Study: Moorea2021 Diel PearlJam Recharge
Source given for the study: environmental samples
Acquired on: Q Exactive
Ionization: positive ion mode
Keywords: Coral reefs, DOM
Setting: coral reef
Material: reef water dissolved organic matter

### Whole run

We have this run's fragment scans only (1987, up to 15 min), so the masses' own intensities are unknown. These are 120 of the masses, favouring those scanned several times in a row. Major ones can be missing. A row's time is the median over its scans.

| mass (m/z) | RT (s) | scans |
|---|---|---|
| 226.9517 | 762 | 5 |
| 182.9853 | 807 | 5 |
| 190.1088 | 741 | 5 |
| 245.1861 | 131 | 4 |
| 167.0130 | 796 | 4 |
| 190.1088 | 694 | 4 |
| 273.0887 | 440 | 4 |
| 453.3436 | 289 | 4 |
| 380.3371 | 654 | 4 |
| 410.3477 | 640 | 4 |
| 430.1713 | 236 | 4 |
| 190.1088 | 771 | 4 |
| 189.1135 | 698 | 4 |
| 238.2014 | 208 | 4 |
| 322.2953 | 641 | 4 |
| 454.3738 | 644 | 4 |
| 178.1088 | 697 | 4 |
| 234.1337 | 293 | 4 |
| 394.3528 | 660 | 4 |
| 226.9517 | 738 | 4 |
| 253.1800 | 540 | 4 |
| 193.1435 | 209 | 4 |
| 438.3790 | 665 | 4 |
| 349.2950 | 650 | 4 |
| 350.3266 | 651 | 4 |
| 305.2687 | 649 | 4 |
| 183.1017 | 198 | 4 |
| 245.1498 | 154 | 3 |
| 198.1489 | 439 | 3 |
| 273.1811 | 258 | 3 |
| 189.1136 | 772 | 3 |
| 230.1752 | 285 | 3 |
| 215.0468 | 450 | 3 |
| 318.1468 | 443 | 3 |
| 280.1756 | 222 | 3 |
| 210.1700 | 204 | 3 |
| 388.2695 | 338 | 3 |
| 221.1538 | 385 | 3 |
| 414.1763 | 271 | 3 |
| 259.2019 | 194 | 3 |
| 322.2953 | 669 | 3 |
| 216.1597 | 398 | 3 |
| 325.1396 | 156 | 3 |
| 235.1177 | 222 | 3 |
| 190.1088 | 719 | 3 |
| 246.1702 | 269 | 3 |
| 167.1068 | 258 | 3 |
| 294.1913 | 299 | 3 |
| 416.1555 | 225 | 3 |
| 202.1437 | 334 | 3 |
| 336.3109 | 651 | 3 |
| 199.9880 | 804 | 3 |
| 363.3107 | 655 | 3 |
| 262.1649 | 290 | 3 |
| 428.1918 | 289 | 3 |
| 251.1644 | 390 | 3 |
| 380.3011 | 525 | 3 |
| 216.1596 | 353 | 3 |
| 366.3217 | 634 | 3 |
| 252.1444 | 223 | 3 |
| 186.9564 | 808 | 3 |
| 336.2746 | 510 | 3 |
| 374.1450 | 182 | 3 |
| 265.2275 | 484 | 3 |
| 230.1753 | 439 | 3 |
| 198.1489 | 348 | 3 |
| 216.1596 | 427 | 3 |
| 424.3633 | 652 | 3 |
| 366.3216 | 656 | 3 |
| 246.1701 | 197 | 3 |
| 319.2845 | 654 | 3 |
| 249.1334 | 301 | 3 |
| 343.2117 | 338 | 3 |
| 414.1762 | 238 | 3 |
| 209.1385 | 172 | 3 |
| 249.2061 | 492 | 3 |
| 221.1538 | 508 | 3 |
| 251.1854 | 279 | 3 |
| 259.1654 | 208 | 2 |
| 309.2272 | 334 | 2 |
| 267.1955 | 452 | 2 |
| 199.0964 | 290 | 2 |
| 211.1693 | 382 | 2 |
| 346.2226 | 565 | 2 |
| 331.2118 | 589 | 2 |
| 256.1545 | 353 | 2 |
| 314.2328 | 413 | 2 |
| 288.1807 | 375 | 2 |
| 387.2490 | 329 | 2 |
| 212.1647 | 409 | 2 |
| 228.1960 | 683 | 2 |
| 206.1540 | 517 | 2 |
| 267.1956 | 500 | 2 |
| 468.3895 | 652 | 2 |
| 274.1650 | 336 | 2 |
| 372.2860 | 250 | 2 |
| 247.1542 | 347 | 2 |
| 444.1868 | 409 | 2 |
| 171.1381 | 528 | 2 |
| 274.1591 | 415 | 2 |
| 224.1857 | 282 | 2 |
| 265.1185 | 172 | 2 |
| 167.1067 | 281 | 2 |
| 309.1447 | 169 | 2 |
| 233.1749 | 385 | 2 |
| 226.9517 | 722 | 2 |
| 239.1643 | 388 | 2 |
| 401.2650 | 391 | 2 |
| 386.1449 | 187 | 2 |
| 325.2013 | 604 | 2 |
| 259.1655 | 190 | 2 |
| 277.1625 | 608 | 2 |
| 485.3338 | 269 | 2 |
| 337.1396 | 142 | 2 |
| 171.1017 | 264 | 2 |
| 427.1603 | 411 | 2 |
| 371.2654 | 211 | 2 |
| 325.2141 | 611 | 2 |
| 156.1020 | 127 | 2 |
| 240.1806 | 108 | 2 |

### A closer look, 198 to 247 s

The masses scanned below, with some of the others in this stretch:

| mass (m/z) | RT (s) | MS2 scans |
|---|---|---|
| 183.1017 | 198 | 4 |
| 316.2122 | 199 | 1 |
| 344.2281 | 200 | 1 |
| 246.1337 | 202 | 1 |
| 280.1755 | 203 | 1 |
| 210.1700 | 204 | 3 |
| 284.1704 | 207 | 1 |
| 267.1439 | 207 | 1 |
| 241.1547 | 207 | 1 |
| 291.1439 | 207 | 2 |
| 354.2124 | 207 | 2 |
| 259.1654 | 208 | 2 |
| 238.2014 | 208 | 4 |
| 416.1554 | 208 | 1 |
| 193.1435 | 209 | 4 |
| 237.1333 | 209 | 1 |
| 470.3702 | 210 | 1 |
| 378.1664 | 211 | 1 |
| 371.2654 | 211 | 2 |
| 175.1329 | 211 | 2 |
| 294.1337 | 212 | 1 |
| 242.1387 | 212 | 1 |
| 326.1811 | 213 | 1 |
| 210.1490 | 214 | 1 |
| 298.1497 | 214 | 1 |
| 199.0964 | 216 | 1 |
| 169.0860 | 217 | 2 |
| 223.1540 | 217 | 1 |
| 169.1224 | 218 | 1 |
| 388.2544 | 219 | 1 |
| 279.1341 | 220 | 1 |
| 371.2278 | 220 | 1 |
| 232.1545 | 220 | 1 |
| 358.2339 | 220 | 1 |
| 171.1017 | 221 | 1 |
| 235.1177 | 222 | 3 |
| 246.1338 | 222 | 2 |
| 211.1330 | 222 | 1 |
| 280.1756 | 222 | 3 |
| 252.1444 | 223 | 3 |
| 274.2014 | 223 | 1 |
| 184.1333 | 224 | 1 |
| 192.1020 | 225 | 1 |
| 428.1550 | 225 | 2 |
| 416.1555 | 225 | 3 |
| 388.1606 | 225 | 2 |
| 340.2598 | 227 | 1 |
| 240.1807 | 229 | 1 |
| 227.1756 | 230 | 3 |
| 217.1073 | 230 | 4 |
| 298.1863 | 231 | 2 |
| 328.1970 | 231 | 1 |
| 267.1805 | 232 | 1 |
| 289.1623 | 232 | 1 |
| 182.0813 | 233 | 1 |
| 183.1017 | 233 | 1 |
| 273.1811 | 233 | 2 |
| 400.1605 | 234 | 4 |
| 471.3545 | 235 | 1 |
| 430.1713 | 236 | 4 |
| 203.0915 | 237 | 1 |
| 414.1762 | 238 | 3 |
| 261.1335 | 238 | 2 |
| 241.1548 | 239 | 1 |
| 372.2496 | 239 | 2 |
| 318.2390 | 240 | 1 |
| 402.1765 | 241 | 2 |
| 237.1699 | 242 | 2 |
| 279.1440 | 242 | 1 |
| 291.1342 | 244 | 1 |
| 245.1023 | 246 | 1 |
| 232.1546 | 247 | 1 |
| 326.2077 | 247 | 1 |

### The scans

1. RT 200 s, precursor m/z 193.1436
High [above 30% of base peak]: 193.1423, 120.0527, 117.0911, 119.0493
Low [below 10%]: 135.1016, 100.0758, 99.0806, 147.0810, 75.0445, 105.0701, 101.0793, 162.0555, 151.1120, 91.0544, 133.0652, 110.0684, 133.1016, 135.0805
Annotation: Likely formula C9H20O4 ([M+H]+, ion C9H21O4+).

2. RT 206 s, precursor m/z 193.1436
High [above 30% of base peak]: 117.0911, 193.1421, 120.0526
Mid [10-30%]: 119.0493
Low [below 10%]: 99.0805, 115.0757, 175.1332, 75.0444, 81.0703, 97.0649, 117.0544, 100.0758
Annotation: Fragments with one fitting formula: 117.0911 C6H13O2+. No confident formula. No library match.

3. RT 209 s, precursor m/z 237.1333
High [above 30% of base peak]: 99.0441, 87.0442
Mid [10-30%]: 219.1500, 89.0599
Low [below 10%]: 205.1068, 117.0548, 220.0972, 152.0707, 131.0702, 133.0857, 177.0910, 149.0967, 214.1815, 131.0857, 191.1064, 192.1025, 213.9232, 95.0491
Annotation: Likely formula C10H20O6 ([M+H]+, ion C10H21O6+). Estimated probability 0.94. Class: Carboxylic acids and derivatives.
Assigned peaks:
  205.1068 C9H17O5+ (loss of CH4O)
  133.0857 C6H13O3+
  131.0702 C6H11O3+
  117.0548 C5H9O3+
  99.0441 C5H7O2+
  89.0599 C4H9O2+
  87.0442 C4H7O2+
Structure candidates for C10H20O6 [M+H]+, most likely first:
  0.07 methyl 3-[2-[2-(2-hydroxyethoxy)ethoxy]ethoxy]propanoate, COC(=O)CCOCCOCCOCCO
  0.04 COCCOC(=O)CCOCCOCCO (in silico)
  0.89 something else

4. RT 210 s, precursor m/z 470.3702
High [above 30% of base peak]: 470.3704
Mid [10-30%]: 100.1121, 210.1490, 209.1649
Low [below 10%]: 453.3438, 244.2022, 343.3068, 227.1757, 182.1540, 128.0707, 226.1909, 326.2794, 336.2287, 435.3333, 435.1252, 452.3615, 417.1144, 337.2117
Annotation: Likely formula C24H47N5O4 ([M+H]+, ion C24H48N5O4+). Estimated probability 0.98.
Assigned peaks:
  470.3704 C24H48N5O4+ (precursor)
  453.3438 C24H45N4O4+ (loss of NH3)
  452.3615 C24H46N5O3+ (loss of H2O)
  435.3333 C24H43N4O3+ (loss of H2O + NH3)
  343.3068 C18H39N4O2+
  244.2022 C12H26N3O2+
  227.1757 C12H23N2O2+
  226.1909 C12H24N3O+
  210.1490 C12H20NO2+
  209.1649 C12H21N2O+
  182.1540 C11H20NO+
  128.0707 C6H10NO2+
  100.1121 C6H14N+

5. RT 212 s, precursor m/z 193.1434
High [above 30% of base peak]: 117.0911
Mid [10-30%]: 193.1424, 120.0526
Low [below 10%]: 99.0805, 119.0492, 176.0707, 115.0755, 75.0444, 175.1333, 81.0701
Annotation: Ion formula C9H21O4+; adduct and structure open. Estimated probability 0.99. Class: Organooxygen compounds.
Assigned peaks:
  193.1424 C9H21O4+ (precursor)
  117.0911 C6H13O2+ (loss of C3H8O2)
  99.0805 C6H11O+

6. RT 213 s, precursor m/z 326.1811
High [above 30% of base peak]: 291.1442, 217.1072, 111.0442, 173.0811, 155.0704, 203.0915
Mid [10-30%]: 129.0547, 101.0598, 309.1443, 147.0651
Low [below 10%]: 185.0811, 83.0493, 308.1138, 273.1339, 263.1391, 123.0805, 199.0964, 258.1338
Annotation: Likely formula C13H24O8 ([M+NH4]+, ion C13H28NO8+). Estimated probability 1.00.
Assigned peaks:
  291.1442 C13H23O7+ (loss of H2O + NH3)
  273.1339 C13H21O6+ (loss of 2 H2O + NH3)
  258.1338 C12H20NO5+
  217.1072 C10H17O5+
  199.0964 C10H15O4+
  173.0811 C8H13O4+
  155.0704 C8H11O3+
  147.0651 C6H11O4+
  129.0547 C6H9O3+
  123.0805 C8H11O+
  111.0442 C6H7O2+
  101.0598 C5H9O2+
  83.0493 C5H7O+
Structure candidates for C13H24O8 [M+NH4]+, most likely first:
  0.10 O=C(CCCCC(=O)OCC(O)CO)OCCOCCO
  0.90 something else

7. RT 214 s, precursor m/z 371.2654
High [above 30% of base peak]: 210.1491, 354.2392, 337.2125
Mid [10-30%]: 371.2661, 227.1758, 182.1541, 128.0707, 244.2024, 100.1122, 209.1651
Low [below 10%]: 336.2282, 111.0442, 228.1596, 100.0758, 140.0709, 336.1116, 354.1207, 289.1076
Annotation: Ion formula C18H35N4O4+; adduct and structure open. Estimated probability 1.00.
Assigned peaks:
  371.2661 C18H35N4O4+ (precursor)
  354.2392 C18H32N3O4+ (loss of NH3)
  336.2282 C18H30N3O3+ (loss of H2O + NH3)
  244.2024 C12H26N3O2+
  228.1596 C12H22NO3+
  227.1758 C12H23N2O2+
  210.1491 C12H20NO2+
  209.1651 C12H21N2O+
  182.1541 C11H20NO+
  140.0709 C7H10NO2+
  128.0707 C6H10NO2+
  111.0442 C6H7O2+
  100.1122 C6H14N+
  100.0758 C5H10NO+

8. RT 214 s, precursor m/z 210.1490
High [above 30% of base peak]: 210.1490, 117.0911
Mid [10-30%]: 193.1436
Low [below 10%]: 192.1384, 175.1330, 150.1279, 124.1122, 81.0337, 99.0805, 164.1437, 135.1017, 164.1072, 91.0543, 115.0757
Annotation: Ion formula C12H20NO2+; adduct and structure open. Estimated probability 0.99.
Assigned peaks:
  210.1490 C12H20NO2+ (precursor)
  192.1384 C12H18NO+ (loss of H2O)
  150.1279 C10H16N+ (loss of C2H4O2)
  124.1122 C8H14N+ (loss of C4H6O2)
  117.0911 C6H13O2+ (loss of C6H7N)
  99.0805 C6H11O+
  81.0337 C5H5O+

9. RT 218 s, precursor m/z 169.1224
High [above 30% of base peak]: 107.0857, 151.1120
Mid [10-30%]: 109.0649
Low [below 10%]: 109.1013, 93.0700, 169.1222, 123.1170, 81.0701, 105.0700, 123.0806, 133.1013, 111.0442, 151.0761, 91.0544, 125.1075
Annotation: Ion formula C10H17O2+; adduct and structure open. Estimated probability 1.00.
Assigned peaks:
  169.1222 C10H17O2+ (precursor)
  151.1120 C10H15O+ (loss of H2O)
  123.1170 C9H15+ (loss of CH2O2)
  123.0806 C8H11O+ (loss of C2H6O)
  109.1013 C8H13+ (loss of C2H4O2)
  109.0649 C7H9O+ (loss of C3H8O)
  107.0857 C8H11+ (loss of C2H6O2)
  105.0700 C8H9+
  93.0700 C7H9+ (loss of C3H8O2)
  81.0701 C6H9+ (loss of C4H8O2)

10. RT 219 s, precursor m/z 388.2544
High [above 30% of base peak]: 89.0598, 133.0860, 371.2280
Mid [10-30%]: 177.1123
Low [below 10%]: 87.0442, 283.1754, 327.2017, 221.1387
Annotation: C16H34O9, seen as [M+NH4]+; assigned to Octaethylene glycol, OCCOCCOCCOCCOCCOCCOCCOCCO. Estimated probability 0.91. Class: Organooxygen compounds.
Assigned peaks:
  371.2280 C16H35O9+ (loss of NH3)
  177.1123 C8H17O4+
  133.0860 C6H13O3+
  89.0598 C4H9O2+
  87.0442 C4H7O2+
Structure candidates for C16H34O9 [M+NH4]+, most likely first:
  0.91 Octaethylene glycol, OCCOCCOCCOCCOCCOCCOCCOCCO
  0.09 something else

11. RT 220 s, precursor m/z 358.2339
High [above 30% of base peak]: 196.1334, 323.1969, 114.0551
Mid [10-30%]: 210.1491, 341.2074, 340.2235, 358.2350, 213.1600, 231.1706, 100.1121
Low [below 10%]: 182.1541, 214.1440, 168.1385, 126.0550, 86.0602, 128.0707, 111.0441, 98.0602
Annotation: Likely formula C17H31N3O5 ([M+H]+, ion C17H32N3O5+). Estimated probability 0.95.
Assigned peaks:
  358.2350 C17H32N3O5+ (precursor)
  341.2074 C17H29N2O5+ (loss of NH3)
  340.2235 C17H30N3O4+ (loss of H2O)
  323.1969 C17H27N2O4+ (loss of H2O + NH3)
  231.1706 C11H23N2O3+
  214.1440 C11H20NO3+
  213.1600 C11H21N2O2+
  210.1491 C12H20NO2+
  196.1334 C11H18NO2+
  182.1541 C11H20NO+
  168.1385 C10H18NO+
  128.0707 C6H10NO2+
  126.0550 C6H8NO2+
  114.0551 C5H8NO2+
  111.0441 C6H7O2+
  100.1121 C6H14N+
  98.0602 C5H8NO+
  86.0602 C4H8NO+

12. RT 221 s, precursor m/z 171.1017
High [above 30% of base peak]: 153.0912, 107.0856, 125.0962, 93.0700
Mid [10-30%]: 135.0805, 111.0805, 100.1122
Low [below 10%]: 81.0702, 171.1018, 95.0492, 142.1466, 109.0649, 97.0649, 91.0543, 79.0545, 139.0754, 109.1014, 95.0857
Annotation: Likely formula C9H14O3 ([M+H]+, ion C9H15O3+). Estimated probability 0.94.
Assigned peaks:
  171.1018 C9H15O3+ (precursor)
  153.0912 C9H13O2+ (loss of H2O)
  135.0805 C9H11O+ (loss of 2 H2O)
  125.0962 C8H13O+ (loss of CH2O2)
  111.0805 C7H11O+ (loss of C2H4O2)
  107.0856 C8H11+ (loss of CH2O2 + H2O)
  95.0492 C6H7O+ (loss of C3H8O2)
  93.0700 C7H9+ (loss of C2H6O3)
  81.0702 C6H9+ (loss of C3H6O3)
Structure candidates for C9H14O3 [M+H]+, most likely first:
  0.29 5-(4-oxopentyl)oxolan-2-one, CC(=O)CCCC1CCC(=O)O1
  0.08 6-(3-oxobutyl)oxan-2-one, CC(=O)CCC1CCCC(=O)O1
  0.63 something else

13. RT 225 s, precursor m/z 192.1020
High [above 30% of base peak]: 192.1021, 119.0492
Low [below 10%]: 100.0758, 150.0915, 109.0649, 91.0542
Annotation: Ion formula C11H14NO2+; adduct and structure open. Estimated probability 1.00.
Assigned peaks:
  192.1021 C11H14NO2+ (precursor)
  119.0492 C8H7O+ (loss of C3H7NO)
  100.0758 C5H10NO+ (loss of C6H4O)

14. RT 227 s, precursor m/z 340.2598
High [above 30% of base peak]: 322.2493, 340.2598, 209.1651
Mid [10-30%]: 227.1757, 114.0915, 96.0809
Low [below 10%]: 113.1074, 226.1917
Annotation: Ion formula C18H34N3O3+; adduct and structure open. Estimated probability 0.99. Class: Lactams.
Assigned peaks:
  340.2598 C18H34N3O3+ (precursor)
  322.2493 C18H32N3O2+ (loss of H2O)
  227.1757 C12H23N2O2+
  226.1917 C12H24N3O+
  209.1651 C12H21N2O+
  114.0915 C6H12NO+
  113.1074 C6H13N2+
  96.0809 C6H10N+

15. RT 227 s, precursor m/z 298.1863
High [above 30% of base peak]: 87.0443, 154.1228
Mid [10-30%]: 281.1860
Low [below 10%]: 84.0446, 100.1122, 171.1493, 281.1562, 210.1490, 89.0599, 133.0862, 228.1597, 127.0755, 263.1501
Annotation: Ion formula probably C12H28NO7+. Estimated probability 0.83.
Assigned peaks:
  154.1228 C9H16NO+
  87.0443 C4H7O2+

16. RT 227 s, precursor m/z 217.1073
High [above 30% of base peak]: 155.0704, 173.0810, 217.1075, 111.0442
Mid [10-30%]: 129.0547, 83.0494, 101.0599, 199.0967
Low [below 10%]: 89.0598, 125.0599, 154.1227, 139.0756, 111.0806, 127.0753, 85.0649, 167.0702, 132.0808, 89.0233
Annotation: Ion formula C10H17O5+; adduct and structure open. Estimated probability 0.99.
Assigned peaks:
  217.1075 C10H17O5+ (precursor)
  199.0967 C10H15O4+ (loss of H2O)
  173.0810 C8H13O4+ (loss of C2H4O)
  155.0704 C8H11O3+ (loss of C2H6O2)
  139.0756 C8H11O2+ (loss of C2H6O3)
  129.0547 C6H9O3+ (loss of C4H8O2)
  127.0753 C7H11O2+ (loss of C3H6O3)
  125.0599 C7H9O2+ (loss of C3H8O3)
  111.0806 C7H11O+
  111.0442 C6H7O2+
  101.0599 C5H9O2+
  89.0598 C4H9O2+
  83.0494 C5H7O+

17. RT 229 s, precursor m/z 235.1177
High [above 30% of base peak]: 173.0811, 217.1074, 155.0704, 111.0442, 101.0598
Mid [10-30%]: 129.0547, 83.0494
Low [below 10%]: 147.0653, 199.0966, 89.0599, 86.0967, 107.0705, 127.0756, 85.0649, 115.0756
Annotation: Tentatively 6-[2-(2-hydroxyethoxy)ethoxy]-6-oxohexanoic acid, O=C(O)CCCCC(=O)OCCOCCO (C10H18O6, [M+H]+). Estimated probability 0.53. Class: Hydroxy acids and derivatives.
Assigned peaks:
  217.1074 C10H17O5+ (loss of H2O)
  199.0966 C10H15O4+ (loss of 2 H2O)
  173.0811 C8H13O4+ (loss of C2H6O2)
  155.0704 C8H11O3+
  147.0653 C6H11O4+ (loss of C4H8O2)
  129.0547 C6H9O3+
  111.0442 C6H7O2+
  101.0598 C5H9O2+
  89.0599 C4H9O2+
  83.0494 C5H7O+
Structure candidates for C10H18O6 [M+H]+, most likely first:
  0.53 6-[2-(2-hydroxyethoxy)ethoxy]-6-oxohexanoic acid, O=C(O)CCCCC(=O)OCCOCCO
  0.18 bis(2-hydroxyethyl) hexanedioate, O=C(CCCCC(=O)OCCO)OCCO
  0.29 something else

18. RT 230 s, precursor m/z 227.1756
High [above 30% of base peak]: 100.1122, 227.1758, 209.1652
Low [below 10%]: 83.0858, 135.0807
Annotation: Ion formula C12H23N2O2+; adduct and structure open. Estimated probability 1.00.
Assigned peaks:
  227.1758 C12H23N2O2+ (precursor)
  209.1652 C12H21N2O+ (loss of H2O)
  100.1122 C6H14N+

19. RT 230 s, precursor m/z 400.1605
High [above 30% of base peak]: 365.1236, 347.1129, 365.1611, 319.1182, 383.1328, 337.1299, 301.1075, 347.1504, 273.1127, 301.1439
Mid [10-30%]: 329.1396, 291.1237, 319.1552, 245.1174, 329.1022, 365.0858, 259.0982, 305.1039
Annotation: Likely formula C18H22O9 ([M+NH4]+, ion C18H26NO9+). Estimated probability 0.98.
Assigned peaks:
  365.1236 C18H21O8+ (loss of H2O + NH3)
  347.1129 C18H19O7+ (loss of 2 H2O + NH3)
  329.1022 C18H17O6+
  319.1182 C17H19O6+
  301.1075 C17H17O5+
  291.1237 C16H19O5+
  273.1127 C16H17O4+
  245.1174 C15H17O3+

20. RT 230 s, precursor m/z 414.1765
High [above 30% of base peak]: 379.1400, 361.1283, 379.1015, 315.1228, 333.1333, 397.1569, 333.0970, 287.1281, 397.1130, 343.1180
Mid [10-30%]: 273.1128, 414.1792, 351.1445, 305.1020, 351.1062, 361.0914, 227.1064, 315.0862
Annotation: Likely formula C19H24O9 ([M+NH4]+, ion C19H28NO9+). Estimated probability 0.98.
Assigned peaks:
  414.1792 C19H28NO9+ (precursor)
  379.1400 C19H23O8+ (loss of H2O + NH3)
  361.1283 C19H21O7+ (loss of 2 H2O + NH3)
  351.1445 C18H23O7+ (loss of CH5NO2)
  343.1180 C19H19O6+
  333.1333 C18H21O6+
  333.0970 C17H17O7+
  315.1228 C18H19O5+
  315.0862 C17H15O6+
  305.1020 C16H17O6+
  287.1281 C17H19O4+
  273.1128 C16H17O4+
  227.1064 C15H15O2+

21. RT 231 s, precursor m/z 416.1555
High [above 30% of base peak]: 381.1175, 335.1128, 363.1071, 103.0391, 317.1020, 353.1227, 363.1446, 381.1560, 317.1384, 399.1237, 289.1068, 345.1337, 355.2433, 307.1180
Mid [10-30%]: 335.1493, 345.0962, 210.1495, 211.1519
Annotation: Ion formula C18H26NO10+; adduct and structure open. Estimated probability 1.00.
Assigned peaks:
  381.1175 C18H21O9+ (loss of H2O + NH3)
  363.1071 C18H19O8+ (loss of 2 H2O + NH3)
  353.1227 C17H21O8+ (loss of CH5NO2)
  345.0962 C18H17O7+
  335.1128 C17H19O7+
  317.1020 C17H17O6+
  307.1180 C16H19O6+
  289.1068 C16H17O5+
  210.1495 C12H20NO2+
  103.0391 C4H7O3+

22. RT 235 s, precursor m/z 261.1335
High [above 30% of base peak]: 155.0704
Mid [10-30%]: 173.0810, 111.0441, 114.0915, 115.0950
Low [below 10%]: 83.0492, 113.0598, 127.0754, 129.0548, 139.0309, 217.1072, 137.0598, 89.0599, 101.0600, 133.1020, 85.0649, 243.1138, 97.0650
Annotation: Ion formula C12H21O6+; adduct and structure open. Estimated probability 0.99.
Assigned peaks:
  217.1072 C10H17O5+ (loss of C2H4O)
  173.0810 C8H13O4+ (loss of C4H8O2)
  155.0704 C8H11O3+
  137.0598 C8H9O2+
  133.1020 C10H13+
  129.0548 C6H9O3+
  127.0754 C7H11O2+
  113.0598 C6H9O2+
  111.0441 C6H7O2+
  101.0600 C5H9O2+
  89.0599 C4H9O2+
  85.0649 C5H9O+
  83.0492 C5H7O+

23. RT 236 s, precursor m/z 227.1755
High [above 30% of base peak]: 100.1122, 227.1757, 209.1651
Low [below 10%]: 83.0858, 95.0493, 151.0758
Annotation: Ion formula C12H23N2O2+; adduct and structure open. Estimated probability 1.00.
Assigned peaks:
  227.1757 C12H23N2O2+ (precursor)
  209.1651 C12H21N2O+ (loss of H2O)
  100.1122 C6H14N+

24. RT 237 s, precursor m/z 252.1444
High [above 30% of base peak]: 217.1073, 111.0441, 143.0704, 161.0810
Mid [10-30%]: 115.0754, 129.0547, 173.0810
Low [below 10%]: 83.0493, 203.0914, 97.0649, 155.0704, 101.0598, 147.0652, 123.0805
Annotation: Comes out with scan 17, and together they fit one molecule, C10H18O6, as [M+H]+ there and [M+NH4]+ here. That would make the ion C10H22NO6+.
Assigned peaks:
  217.1073 C10H17O5+ (loss of H2O + NH3)
  203.0914 C9H15O5+
  173.0810 C8H13O4+
  161.0810 C7H13O4+ (loss of C3H9NO2)
  155.0704 C8H11O3+
  143.0704 C7H11O3+
  129.0547 C6H9O3+
  115.0754 C6H11O2+
  111.0441 C6H7O2+
  101.0598 C5H9O2+
  97.0649 C6H9O+
  83.0493 C5H7O+

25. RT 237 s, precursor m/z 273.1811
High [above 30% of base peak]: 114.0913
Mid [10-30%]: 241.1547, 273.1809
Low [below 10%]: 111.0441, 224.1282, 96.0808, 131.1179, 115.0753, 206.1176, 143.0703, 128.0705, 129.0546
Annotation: Ion formula C13H25N2O4+; adduct and structure open. Estimated probability 1.00. Class: Fatty Acyls.
Assigned peaks:
  273.1809 C13H25N2O4+ (precursor)
  241.1547 C12H21N2O3+ (loss of CH4O)
  224.1282 C12H18NO3+
  206.1176 C12H16NO2+
  131.1179 C6H15N2O+
  115.0753 C6H11O2+
  114.0913 C6H12NO+
  111.0441 C6H7O2+
  96.0808 C6H10N+

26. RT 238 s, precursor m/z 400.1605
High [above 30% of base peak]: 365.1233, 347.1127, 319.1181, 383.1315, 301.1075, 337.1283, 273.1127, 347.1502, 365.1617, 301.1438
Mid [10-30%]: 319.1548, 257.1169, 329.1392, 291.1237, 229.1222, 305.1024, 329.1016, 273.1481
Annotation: Ion formula C18H26NO9+; adduct and structure open. Estimated probability 1.00.
Assigned peaks:
  365.1233 C18H21O8+ (loss of H2O + NH3)
  347.1127 C18H19O7+ (loss of 2 H2O + NH3)
  337.1283 C17H21O7+ (loss of CH5NO2)
  329.1016 C18H17O6+
  319.1181 C17H19O6+
  305.1024 C16H17O6+
  301.1075 C17H17O5+
  291.1237 C16H19O5+
  273.1481 C17H21O3+
  273.1127 C16H17O4+
  257.1169 C16H17O3+
  229.1222 C15H17O2+

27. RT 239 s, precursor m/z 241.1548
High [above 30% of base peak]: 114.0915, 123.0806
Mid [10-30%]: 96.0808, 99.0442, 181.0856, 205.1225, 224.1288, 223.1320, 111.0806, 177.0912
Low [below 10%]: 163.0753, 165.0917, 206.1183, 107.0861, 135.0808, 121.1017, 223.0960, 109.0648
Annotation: Ion formula C12H21N2O3+; adduct and structure open. Estimated probability 0.99.
Assigned peaks:
  224.1288 C12H18NO3+ (loss of NH3)
  206.1183 C12H16NO2+ (loss of H2O + NH3)
  181.0856 C10H13O3+ (loss of C2H8N2)
  177.0912 C11H13O2+
  165.0917 C10H13O2+ (loss of C2H8N2O)
  163.0753 C10H11O2+
  135.0808 C9H11O+
  123.0806 C8H11O+
  121.1017 C9H13+
  114.0915 C6H12NO+
  111.0806 C7H11O+
  109.0648 C7H9O+
  107.0861 C8H11+
  99.0442 C5H7O2+
  96.0808 C6H10N+

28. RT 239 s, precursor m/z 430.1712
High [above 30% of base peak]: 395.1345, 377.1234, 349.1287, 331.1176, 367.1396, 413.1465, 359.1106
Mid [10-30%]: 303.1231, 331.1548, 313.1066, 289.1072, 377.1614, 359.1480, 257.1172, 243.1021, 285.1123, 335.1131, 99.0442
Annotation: Likely formula C19H24O10 ([M+NH4]+, ion C19H28NO10+). Estimated probability 0.97.
Assigned peaks:
  395.1345 C19H23O9+ (loss of H2O + NH3)
  377.1234 C19H21O8+ (loss of 2 H2O + NH3)
  367.1396 C18H23O8+ (loss of CH5NO2)
  349.1287 C18H21O7+
  335.1131 C17H19O7+
  331.1176 C18H19O6+
  313.1066 C18H17O5+
  303.1231 C17H19O5+
  289.1072 C16H17O5+
  285.1123 C17H17O4+
  257.1172 C16H17O3+
  99.0442 C5H7O2+

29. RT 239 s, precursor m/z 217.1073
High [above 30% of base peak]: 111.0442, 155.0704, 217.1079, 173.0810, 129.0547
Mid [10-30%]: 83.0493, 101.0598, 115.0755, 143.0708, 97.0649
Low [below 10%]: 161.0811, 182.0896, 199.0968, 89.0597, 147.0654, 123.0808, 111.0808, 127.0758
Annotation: Ion formula C10H17O5+; adduct and structure open. Estimated probability 0.99.
Assigned peaks:
  217.1079 C10H17O5+ (precursor)
  199.0968 C10H15O4+ (loss of H2O)
  173.0810 C8H13O4+ (loss of C2H4O)
  161.0811 C7H13O4+ (loss of C3H4O)
  155.0704 C8H11O3+ (loss of C2H6O2)
  147.0654 C6H11O4+ (loss of C4H6O)
  143.0708 C7H11O3+ (loss of C3H6O2)
  129.0547 C6H9O3+ (loss of C4H8O2)
  123.0808 C8H11O+ (loss of C2H6O4)
  115.0755 C6H11O2+
  111.0808 C7H11O+
  111.0442 C6H7O2+
  101.0598 C5H9O2+
  97.0649 C6H9O+
  89.0597 C4H9O2+
  83.0493 C5H7O+

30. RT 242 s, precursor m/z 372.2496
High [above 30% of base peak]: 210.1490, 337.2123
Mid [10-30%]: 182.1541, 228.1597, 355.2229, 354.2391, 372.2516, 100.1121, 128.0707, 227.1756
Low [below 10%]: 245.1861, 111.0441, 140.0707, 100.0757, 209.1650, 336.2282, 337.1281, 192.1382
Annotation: Likely formula C18H33N3O5 ([M+H]+, ion C18H34N3O5+). Estimated probability 0.76. Class: Fatty Acyls.
Assigned peaks:
  372.2516 C18H34N3O5+ (precursor)
  355.2229 C18H31N2O5+ (loss of NH3)
  354.2391 C18H32N3O4+ (loss of H2O)
  337.2123 C18H29N2O4+ (loss of H2O + NH3)
  245.1861 C12H25N2O3+
  228.1597 C12H22NO3+
  227.1756 C12H23N2O2+
  210.1490 C12H20NO2+
  209.1650 C12H21N2O+
  182.1541 C11H20NO+
  140.0707 C7H10NO2+
  128.0707 C6H10NO2+
  111.0441 C6H7O2+
  100.1121 C6H14N+
  100.0757 C5H10NO+

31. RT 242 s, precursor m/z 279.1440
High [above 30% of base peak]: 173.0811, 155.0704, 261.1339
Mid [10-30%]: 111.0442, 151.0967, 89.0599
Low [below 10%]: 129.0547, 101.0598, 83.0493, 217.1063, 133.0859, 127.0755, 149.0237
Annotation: Tentatively O=C(CCCCC(=O)OCCOCCO)OCCO or a related isomer (C12H22O7, [M+H]+). Estimated probability 0.52. Class: Fatty Acyls.
Assigned peaks:
  261.1339 C12H21O6+ (loss of H2O)
  173.0811 C8H13O4+
  151.0967 C6H15O4+
  129.0547 C6H9O3+
  111.0442 C6H7O2+
  101.0598 C5H9O2+
  89.0599 C4H9O2+
  83.0493 C5H7O+
Structure candidates for C12H22O7 [M+H]+, most likely first:
  0.27 O=C(CCCCC(=O)OCCOCCO)OCCO
  0.03 6-[2-[2-(2-hydroxyethoxy)ethoxy]ethoxy]-6-oxohexanoic acid, O=C(O)CCCCC(=O)OCCOCCOCCO
  0.70 something else

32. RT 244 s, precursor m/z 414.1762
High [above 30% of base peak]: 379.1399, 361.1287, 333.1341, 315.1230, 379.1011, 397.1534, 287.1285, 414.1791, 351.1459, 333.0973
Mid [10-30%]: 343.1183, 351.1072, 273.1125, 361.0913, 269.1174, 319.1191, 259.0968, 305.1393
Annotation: Likely formula C19H24O9 ([M+NH4]+, ion C19H28NO9+). Estimated probability 0.98.
Assigned peaks:
  414.1791 C19H28NO9+ (precursor)
  379.1399 C19H23O8+ (loss of H2O + NH3)
  361.1287 C19H21O7+ (loss of 2 H2O + NH3)
  351.1072 C17H19O8+
  343.1183 C19H19O6+
  333.1341 C18H21O6+
  333.0973 C17H17O7+
  315.1230 C18H19O5+
  305.1393 C17H21O5+
  287.1285 C17H19O4+
  273.1125 C16H17O4+
  269.1174 C17H17O3+

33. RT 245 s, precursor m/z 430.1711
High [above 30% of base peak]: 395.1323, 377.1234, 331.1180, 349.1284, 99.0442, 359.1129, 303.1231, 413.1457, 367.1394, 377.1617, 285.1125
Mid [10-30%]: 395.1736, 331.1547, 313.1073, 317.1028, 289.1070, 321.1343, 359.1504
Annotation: Likely formula C19H24O10 ([M+NH4]+, ion C19H28NO10+). Estimated probability 0.97.
Assigned peaks:
  413.1457 C19H25O10+ (loss of NH3)
  377.1234 C19H21O8+ (loss of 2 H2O + NH3)
  367.1394 C18H23O8+ (loss of CH5NO2)
  359.1129 C19H19O7+
  349.1284 C18H21O7+
  331.1180 C18H19O6+
  321.1343 C17H21O6+
  317.1028 C17H17O6+
  313.1073 C18H17O5+
  303.1231 C17H19O5+
  289.1070 C16H17O5+
  285.1125 C17H17O4+
  99.0442 C5H7O2+

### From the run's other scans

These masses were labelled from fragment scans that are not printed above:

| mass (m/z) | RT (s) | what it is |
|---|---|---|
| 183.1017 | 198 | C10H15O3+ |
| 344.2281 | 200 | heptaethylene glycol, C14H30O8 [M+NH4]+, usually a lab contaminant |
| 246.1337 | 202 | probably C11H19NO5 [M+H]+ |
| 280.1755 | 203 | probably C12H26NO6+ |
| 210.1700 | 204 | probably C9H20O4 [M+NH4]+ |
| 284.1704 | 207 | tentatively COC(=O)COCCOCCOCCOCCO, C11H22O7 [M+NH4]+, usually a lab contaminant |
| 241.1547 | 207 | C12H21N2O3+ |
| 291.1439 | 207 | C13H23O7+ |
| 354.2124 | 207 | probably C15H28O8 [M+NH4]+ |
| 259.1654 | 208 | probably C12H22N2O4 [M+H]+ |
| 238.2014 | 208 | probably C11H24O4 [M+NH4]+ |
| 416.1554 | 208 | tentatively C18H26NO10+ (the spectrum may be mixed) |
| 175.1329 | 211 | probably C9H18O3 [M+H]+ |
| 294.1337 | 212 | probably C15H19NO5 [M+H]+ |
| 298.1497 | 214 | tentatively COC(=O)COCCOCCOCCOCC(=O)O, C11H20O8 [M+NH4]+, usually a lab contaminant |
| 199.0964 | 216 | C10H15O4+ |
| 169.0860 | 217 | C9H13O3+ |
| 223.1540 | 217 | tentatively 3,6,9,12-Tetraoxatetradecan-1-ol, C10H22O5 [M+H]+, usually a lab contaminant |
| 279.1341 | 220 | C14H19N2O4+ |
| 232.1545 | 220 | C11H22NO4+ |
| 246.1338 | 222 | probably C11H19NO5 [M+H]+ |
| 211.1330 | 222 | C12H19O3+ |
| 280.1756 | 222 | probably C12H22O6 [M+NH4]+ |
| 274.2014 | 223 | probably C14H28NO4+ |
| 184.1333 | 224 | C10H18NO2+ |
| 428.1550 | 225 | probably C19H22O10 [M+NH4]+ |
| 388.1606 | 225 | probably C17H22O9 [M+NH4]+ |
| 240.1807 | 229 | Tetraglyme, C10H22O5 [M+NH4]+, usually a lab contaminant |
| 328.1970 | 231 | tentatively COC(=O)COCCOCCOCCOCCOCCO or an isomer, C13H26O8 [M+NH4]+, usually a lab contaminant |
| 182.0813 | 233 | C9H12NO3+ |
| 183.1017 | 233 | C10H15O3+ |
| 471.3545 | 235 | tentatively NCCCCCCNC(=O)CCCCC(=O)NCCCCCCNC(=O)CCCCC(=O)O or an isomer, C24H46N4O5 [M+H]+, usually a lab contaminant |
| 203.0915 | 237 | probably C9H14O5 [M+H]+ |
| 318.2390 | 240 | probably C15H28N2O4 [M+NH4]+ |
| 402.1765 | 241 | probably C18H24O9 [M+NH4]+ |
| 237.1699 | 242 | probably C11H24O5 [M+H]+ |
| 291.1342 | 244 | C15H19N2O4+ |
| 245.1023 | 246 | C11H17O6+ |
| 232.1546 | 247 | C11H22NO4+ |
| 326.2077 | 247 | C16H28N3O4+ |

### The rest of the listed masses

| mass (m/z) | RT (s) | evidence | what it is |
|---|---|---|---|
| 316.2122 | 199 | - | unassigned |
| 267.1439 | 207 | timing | probably [M+H]+ of the molecule that gives 284.1704 (tentatively COC(=O)COCCOCCOCCOCCO), usually a lab contaminant |
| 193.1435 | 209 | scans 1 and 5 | probably C9H20O4 [M+H]+ |
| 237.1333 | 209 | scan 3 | probably C10H20O6 [M+H]+ |
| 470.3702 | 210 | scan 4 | probably C24H47N5O4 [M+H]+ |
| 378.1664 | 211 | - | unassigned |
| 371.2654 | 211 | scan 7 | C18H35N4O4+ |
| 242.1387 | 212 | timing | probably [M+H-NH3]+ of the molecule that gives 259.1654 (C12H22N2O4) |
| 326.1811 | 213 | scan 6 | probably C13H24O8 [M+NH4]+ |
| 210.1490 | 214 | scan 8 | C12H20NO2+ |
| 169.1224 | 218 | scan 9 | C10H17O2+ |
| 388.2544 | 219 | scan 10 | Octaethylene glycol, C16H34O9 [M+NH4]+, usually a lab contaminant |
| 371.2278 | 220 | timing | probably [M+H]+ of the molecule that gives 388.2544 (Octaethylene glycol), usually a lab contaminant |
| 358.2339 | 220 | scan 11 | probably C17H31N3O5 [M+H]+ |
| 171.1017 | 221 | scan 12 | probably C9H14O3 [M+H]+ |
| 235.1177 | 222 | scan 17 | tentatively 6-[2-(2-hydroxyethoxy)ethoxy]-6-oxohexanoic acid, C10H18O6 [M+H]+, usually a lab contaminant |
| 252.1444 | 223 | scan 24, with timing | probably [M+NH4]+ of the molecule that gives 235.1177 (C10H18O6), usually a lab contaminant |
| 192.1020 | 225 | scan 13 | C11H14NO2+ |
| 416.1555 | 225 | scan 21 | C18H26NO10+ |
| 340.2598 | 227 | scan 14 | C18H34N3O3+ |
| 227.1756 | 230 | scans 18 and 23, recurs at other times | C12H23N2O2+ (perhaps background, or a peak's tail) |
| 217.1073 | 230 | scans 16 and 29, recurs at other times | C10H17O5+ (perhaps background, or a peak's tail) |
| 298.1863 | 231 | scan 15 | tentatively C12H28NO7+ |
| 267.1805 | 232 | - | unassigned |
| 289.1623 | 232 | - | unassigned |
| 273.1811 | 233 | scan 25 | C13H25N2O4+ |
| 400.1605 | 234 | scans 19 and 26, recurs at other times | probably C18H22O9 [M+NH4]+ (perhaps background, or a peak's tail) |
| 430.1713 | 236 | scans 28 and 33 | probably C19H24O10 [M+NH4]+ |
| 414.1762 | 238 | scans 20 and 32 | probably C19H24O9 [M+NH4]+ |
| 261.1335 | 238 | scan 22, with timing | probably [M+H-H2O]+ of the molecule that gives 279.1440 (tentatively O=C(CCCCC(=O)OCCOCCO)OCCO or an isomer), usually a lab contaminant |
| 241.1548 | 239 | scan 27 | C12H21N2O3+ |
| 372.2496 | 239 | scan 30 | probably C18H33N3O5 [M+H]+ |
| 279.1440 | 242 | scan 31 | tentatively O=C(CCCCC(=O)OCCOCCO)OCCO or an isomer, C12H22O7 [M+H]+, usually a lab contaminant |

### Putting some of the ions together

- At 207 s, 2 masses probably come from one molecule, tentatively COC(=O)COCCOCCOCCOCCO (C11H22O7), usually a lab contaminant: 284.1704 [M+NH4]+ and 267.1439 [M+H]+.
- At 208 s, 2 masses probably come from one molecule, C12H22N2O4: 259.1654 [M+H]+ and 242.1387 [M+H-NH3]+.
- At 219 s, 2 masses probably come from one molecule, Octaethylene glycol (C16H34O9), usually a lab contaminant: 388.2544 [M+NH4]+ and 371.2278 [M+H]+.
- At 222 s, 2 masses probably come from one molecule, tentatively 6-[2-(2-hydroxyethoxy)ethoxy]-6-oxohexanoic acid (C10H18O6), usually a lab contaminant: 235.1177 [M+H]+ and 252.1444 [M+NH4]+.
- At 242 s, 2 masses probably come from one molecule, tentatively O=C(CCCCC(=O)OCCOCCO)OCCO or an isomer (C12H22O7), usually a lab contaminant: 279.1440 [M+H]+ and 261.1335 [M+H-H2O]+.